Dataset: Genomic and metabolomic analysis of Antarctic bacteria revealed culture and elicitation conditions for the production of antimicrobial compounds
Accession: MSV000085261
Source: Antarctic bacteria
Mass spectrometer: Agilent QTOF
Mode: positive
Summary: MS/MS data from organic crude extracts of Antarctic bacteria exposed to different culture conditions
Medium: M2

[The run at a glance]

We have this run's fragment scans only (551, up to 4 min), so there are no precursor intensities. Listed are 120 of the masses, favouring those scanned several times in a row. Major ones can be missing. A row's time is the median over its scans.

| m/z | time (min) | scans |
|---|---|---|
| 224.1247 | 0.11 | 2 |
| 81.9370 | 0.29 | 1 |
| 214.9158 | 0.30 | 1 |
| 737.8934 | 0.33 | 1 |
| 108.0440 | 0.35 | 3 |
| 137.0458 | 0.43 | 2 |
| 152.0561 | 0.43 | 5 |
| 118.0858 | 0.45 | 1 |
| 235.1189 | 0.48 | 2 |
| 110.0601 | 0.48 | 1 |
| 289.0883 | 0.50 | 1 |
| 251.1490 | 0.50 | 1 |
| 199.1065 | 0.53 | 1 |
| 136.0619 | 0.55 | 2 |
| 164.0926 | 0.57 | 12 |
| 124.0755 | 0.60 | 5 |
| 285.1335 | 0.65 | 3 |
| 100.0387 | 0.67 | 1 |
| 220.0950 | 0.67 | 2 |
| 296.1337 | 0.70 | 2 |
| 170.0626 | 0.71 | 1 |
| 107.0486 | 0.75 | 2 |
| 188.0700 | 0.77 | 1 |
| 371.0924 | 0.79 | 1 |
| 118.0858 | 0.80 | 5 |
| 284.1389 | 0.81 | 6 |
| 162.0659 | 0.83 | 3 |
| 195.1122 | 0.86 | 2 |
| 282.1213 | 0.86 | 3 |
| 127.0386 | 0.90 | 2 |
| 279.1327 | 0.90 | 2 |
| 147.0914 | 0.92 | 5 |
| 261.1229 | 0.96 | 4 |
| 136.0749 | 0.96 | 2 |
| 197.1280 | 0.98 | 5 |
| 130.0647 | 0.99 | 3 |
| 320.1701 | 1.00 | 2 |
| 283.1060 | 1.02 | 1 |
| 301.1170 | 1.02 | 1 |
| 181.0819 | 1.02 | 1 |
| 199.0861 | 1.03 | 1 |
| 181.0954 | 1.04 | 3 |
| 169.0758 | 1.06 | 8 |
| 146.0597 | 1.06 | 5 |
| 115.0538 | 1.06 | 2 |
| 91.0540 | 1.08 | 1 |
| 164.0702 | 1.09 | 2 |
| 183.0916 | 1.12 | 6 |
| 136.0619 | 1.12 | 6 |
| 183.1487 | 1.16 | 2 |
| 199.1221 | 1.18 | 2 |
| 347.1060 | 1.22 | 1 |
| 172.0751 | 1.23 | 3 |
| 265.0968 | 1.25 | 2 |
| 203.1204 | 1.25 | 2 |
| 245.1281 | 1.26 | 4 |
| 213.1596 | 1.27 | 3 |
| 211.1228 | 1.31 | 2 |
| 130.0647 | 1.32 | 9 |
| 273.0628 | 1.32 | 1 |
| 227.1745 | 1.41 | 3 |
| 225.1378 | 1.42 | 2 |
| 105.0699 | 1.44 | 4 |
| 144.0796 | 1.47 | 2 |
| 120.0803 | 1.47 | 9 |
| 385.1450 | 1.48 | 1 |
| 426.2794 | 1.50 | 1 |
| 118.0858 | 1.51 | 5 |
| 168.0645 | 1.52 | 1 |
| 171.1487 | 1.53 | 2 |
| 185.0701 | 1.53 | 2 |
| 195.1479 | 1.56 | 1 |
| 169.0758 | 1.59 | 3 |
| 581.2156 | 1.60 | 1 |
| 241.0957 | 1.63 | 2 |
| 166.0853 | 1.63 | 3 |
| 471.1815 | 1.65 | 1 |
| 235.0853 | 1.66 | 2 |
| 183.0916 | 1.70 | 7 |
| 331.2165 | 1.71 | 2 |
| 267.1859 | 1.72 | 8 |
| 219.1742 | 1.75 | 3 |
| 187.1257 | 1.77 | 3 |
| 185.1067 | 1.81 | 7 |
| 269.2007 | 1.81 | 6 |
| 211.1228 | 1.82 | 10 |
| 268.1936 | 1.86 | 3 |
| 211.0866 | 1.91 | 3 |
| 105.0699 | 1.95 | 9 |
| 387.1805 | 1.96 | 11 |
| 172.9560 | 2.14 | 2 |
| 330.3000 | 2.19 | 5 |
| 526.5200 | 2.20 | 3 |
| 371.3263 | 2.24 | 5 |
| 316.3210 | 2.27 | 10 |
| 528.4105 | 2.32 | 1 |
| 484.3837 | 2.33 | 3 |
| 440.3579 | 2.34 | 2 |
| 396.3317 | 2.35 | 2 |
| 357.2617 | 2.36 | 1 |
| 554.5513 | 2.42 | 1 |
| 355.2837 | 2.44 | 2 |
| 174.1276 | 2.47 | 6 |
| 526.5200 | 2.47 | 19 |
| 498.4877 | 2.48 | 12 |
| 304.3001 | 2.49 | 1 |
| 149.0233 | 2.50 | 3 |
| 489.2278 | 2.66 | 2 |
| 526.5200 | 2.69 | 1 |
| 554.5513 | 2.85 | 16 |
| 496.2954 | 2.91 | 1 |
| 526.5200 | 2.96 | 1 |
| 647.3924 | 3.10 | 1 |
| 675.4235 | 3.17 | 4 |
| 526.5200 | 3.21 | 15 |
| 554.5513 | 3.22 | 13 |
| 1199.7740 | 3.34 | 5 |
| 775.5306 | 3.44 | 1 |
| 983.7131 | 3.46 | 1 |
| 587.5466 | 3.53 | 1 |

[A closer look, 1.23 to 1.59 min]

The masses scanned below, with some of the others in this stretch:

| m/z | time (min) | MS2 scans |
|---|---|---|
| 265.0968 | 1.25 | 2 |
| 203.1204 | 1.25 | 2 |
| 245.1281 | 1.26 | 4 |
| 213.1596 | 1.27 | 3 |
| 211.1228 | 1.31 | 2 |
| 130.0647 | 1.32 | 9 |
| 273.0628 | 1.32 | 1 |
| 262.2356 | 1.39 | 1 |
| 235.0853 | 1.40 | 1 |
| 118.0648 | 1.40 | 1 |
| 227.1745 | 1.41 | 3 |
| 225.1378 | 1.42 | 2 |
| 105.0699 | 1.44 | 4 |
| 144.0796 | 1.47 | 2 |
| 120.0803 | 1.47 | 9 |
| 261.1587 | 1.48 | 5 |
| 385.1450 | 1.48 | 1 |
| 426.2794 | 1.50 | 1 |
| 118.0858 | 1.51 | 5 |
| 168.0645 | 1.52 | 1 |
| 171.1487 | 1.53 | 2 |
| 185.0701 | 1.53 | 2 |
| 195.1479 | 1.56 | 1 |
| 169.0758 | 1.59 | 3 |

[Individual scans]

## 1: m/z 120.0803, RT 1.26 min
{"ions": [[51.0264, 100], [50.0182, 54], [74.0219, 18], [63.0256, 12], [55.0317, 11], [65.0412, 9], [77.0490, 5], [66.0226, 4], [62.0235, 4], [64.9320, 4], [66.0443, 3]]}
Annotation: The ion is C8H10N+. A better scan would help confirm this. Much of the strong signal is not assigned to this ion.

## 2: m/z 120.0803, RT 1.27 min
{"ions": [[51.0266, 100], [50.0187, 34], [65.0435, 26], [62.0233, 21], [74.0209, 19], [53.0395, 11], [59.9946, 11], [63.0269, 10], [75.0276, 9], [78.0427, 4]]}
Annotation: The ion is C8H10N+. A better scan would help confirm this. Much of the strong signal is not assigned to this ion.

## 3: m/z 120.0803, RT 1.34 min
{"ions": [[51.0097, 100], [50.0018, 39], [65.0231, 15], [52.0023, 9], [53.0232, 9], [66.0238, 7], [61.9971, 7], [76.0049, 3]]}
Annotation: The ion is C8H10N+. Confidence 0.99.
Peak formulas, by exact mass: m/z 50.0018 C3N+

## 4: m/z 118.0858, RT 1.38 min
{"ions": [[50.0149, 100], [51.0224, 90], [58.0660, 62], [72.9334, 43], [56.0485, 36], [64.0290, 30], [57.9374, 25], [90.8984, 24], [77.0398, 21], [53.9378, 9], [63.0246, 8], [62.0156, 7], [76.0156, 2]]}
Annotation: The ion is C5H12NO2+. A better scan would help confirm this. Confidence 0.96.
Peak formulas, by exact mass: m/z 51.0224 C4H3+; m/z 56.0485 C3H6N+; m/z 58.0660 C3H8N+

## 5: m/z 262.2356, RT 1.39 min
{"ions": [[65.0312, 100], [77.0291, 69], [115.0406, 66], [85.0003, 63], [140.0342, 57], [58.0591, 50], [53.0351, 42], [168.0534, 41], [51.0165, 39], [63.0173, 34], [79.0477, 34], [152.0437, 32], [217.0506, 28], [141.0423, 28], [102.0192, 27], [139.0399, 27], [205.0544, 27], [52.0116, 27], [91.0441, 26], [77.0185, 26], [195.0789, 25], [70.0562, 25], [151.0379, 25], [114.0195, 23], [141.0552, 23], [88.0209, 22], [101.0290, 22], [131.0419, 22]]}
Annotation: Tentative composition C14H32NO3+. A better scan would help confirm this. Much of the strong signal is not assigned to this ion.

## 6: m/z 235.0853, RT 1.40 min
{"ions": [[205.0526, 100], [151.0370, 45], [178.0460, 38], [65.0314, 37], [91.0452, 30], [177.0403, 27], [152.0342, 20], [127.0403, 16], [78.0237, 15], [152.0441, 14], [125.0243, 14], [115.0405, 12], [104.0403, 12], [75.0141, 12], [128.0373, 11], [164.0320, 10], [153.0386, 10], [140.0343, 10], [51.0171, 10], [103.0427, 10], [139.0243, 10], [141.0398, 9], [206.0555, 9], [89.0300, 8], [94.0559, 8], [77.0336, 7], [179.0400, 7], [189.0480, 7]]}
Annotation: Tentative composition C15H11N2O+. A better scan would help confirm this. Much of the strong signal is not assigned to this ion.

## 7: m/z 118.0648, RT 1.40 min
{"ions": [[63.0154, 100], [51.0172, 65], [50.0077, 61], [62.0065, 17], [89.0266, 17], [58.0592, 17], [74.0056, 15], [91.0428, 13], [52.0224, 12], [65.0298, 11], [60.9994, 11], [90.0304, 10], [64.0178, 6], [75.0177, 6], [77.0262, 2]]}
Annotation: Tentative composition C8H8N+. Much of the strong signal is not assigned to this ion.

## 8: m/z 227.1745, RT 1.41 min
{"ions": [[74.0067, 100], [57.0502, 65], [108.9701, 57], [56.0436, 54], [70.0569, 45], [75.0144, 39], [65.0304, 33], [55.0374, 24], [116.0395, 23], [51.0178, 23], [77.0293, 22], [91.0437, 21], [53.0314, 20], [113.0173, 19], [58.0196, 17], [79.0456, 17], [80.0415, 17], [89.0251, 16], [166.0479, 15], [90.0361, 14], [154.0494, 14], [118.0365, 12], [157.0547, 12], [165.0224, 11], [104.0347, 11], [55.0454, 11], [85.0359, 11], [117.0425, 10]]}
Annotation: Tentative composition C12H23N2O2+. A better scan would help confirm this. Much of the strong signal is not assigned to this ion.

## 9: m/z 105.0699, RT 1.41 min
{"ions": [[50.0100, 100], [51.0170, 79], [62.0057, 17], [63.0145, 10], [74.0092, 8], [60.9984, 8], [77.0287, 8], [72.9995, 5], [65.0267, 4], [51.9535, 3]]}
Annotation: The ion is C8H9+. Much of the strong signal is not assigned to this ion.

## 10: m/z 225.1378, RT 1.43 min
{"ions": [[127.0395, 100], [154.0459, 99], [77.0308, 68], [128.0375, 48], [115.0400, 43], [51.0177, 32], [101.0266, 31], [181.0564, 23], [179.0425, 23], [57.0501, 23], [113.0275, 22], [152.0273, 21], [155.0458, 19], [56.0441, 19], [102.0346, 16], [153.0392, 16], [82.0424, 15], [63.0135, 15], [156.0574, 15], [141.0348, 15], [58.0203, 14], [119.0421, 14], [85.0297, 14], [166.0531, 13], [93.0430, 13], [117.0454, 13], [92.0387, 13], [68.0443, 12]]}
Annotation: The ion is C15H17N2+. A better scan would help confirm this. Much of the strong signal is not assigned to this ion.

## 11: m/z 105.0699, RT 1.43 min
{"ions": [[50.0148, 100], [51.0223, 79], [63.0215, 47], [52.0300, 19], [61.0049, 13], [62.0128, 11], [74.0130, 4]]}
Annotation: The ion is C8H9+. Confidence 1.00.
Peak formulas, by exact mass: m/z 51.0223 C4H3+; m/z 63.0215 C5H3+

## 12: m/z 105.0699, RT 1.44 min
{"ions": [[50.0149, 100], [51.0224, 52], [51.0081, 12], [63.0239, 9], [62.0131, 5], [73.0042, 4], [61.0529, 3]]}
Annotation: The ion is C8H9+. Confidence 1.00.
Peak formulas, by exact mass: m/z 51.0224 C4H3+; m/z 63.0239 C5H3+

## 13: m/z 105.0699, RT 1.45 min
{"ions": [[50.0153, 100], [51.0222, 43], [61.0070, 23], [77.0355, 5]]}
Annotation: The ion is C8H9+. Confidence 1.00.
Peak formulas, by exact mass: m/z 51.0222 C4H3+

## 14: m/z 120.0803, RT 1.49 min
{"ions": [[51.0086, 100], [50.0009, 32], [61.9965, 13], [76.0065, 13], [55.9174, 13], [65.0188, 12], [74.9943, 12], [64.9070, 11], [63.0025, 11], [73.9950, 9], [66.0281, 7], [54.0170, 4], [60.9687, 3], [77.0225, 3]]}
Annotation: Tentative composition C8H10N+. A better scan would help confirm this. Confidence 0.76.
Peak formulas, by exact mass: m/z 50.0009 C3N+

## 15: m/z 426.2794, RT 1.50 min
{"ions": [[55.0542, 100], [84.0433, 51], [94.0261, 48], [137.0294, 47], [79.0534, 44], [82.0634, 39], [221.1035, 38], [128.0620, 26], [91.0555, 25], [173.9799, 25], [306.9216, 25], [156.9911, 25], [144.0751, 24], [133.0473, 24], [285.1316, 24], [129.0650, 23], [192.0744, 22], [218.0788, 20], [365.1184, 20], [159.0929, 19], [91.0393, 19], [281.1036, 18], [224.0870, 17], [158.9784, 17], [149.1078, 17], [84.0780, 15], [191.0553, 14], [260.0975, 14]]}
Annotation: Low-mass fragments fit 144.0751 C5H10N3O2+, 55.0542 C4H7+.

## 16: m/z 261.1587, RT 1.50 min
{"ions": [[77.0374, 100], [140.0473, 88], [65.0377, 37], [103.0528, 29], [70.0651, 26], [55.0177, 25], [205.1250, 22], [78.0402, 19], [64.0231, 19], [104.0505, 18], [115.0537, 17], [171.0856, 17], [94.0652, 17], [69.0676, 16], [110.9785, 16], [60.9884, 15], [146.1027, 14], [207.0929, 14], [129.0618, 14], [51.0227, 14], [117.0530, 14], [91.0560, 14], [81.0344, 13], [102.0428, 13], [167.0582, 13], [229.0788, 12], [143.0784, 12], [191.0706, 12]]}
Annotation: Tentative composition C15H21N2O2+. A better scan would help confirm this. Much of the strong signal is not assigned to this ion.

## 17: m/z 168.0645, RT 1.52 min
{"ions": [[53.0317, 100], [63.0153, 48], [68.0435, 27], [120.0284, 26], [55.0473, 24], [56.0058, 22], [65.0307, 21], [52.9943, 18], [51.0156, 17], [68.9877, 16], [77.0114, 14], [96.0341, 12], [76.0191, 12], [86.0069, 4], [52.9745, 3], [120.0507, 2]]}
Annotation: Tentative composition C8H10NO3+. Much of the strong signal is not assigned to this ion.

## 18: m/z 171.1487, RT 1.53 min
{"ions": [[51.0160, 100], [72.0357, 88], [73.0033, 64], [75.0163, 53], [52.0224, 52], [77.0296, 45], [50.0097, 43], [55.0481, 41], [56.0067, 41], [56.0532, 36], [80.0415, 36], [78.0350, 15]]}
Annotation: Tentative composition C9H19N2O+. A better scan would help confirm this. Much of the strong signal is not assigned to this ion.

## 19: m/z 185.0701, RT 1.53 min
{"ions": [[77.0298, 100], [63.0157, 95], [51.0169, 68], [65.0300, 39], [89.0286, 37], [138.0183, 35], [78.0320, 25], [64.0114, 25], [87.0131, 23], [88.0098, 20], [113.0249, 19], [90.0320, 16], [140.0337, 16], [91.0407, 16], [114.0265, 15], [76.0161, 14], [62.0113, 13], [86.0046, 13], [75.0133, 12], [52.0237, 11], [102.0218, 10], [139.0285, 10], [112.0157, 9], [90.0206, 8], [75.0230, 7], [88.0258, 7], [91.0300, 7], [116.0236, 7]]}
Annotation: The ion is C11H9N2O+. A better scan would help confirm this. Much of the strong signal is not assigned to this ion.

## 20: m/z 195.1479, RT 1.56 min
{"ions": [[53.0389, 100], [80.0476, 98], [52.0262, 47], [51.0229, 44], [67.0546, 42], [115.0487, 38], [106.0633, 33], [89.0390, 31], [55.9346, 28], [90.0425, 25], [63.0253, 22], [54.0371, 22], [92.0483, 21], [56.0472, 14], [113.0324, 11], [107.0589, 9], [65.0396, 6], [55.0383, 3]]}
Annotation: Tentative composition C11H19N2O+. Confidence 0.73.
Peak formulas, by exact mass: m/z 51.0229 C4H3+; m/z 53.0389 C4H5+; m/z 65.0396 C5H5+; m/z 67.0546 C5H7+; m/z 80.0476 C5H6N+; m/z 89.0390 C7H5+; m/z 92.0483 C6H6N+; m/z 106.0633 C7H8N+; m/z 107.0589 C6H7N2+

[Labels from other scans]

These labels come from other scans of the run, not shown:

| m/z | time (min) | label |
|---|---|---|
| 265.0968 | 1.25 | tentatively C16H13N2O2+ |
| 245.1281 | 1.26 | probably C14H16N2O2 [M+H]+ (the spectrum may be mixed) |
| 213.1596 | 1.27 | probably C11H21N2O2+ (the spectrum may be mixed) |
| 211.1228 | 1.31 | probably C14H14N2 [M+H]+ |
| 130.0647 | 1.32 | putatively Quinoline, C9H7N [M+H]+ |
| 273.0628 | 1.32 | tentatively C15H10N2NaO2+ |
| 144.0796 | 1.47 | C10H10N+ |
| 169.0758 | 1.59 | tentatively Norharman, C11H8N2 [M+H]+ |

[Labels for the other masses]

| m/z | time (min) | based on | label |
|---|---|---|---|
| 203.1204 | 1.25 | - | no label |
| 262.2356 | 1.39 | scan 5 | tentatively C14H32NO3+ (the spectrum may be mixed) |
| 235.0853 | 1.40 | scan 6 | tentatively C15H11N2O+ (the spectrum may be mixed) |
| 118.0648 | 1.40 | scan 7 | tentatively C8H8N+ (the spectrum may be mixed) |
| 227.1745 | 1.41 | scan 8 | tentatively C12H23N2O2+ (the spectrum may be mixed) |
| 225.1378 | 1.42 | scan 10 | probably C15H17N2+ (the spectrum may be mixed) |
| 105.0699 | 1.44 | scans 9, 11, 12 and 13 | probably C8H9+ (the spectrum may be mixed) |
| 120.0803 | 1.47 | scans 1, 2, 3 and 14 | probably C8H10N+ (the spectrum may be mixed) |
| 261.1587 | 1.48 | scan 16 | tentatively C15H21N2O2+ (the spectrum may be mixed) |
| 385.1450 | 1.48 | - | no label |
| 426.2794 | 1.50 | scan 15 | no label |
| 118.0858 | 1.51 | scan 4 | probably C5H12NO2+ |
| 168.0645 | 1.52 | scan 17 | tentatively C8H10NO3+ (the spectrum may be mixed) |
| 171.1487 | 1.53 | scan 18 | tentatively C9H19N2O+ (the spectrum may be mixed) |
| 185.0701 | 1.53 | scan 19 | probably C11H9N2O+ (the spectrum may be mixed) |
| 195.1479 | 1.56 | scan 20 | tentatively C11H19N2O+ |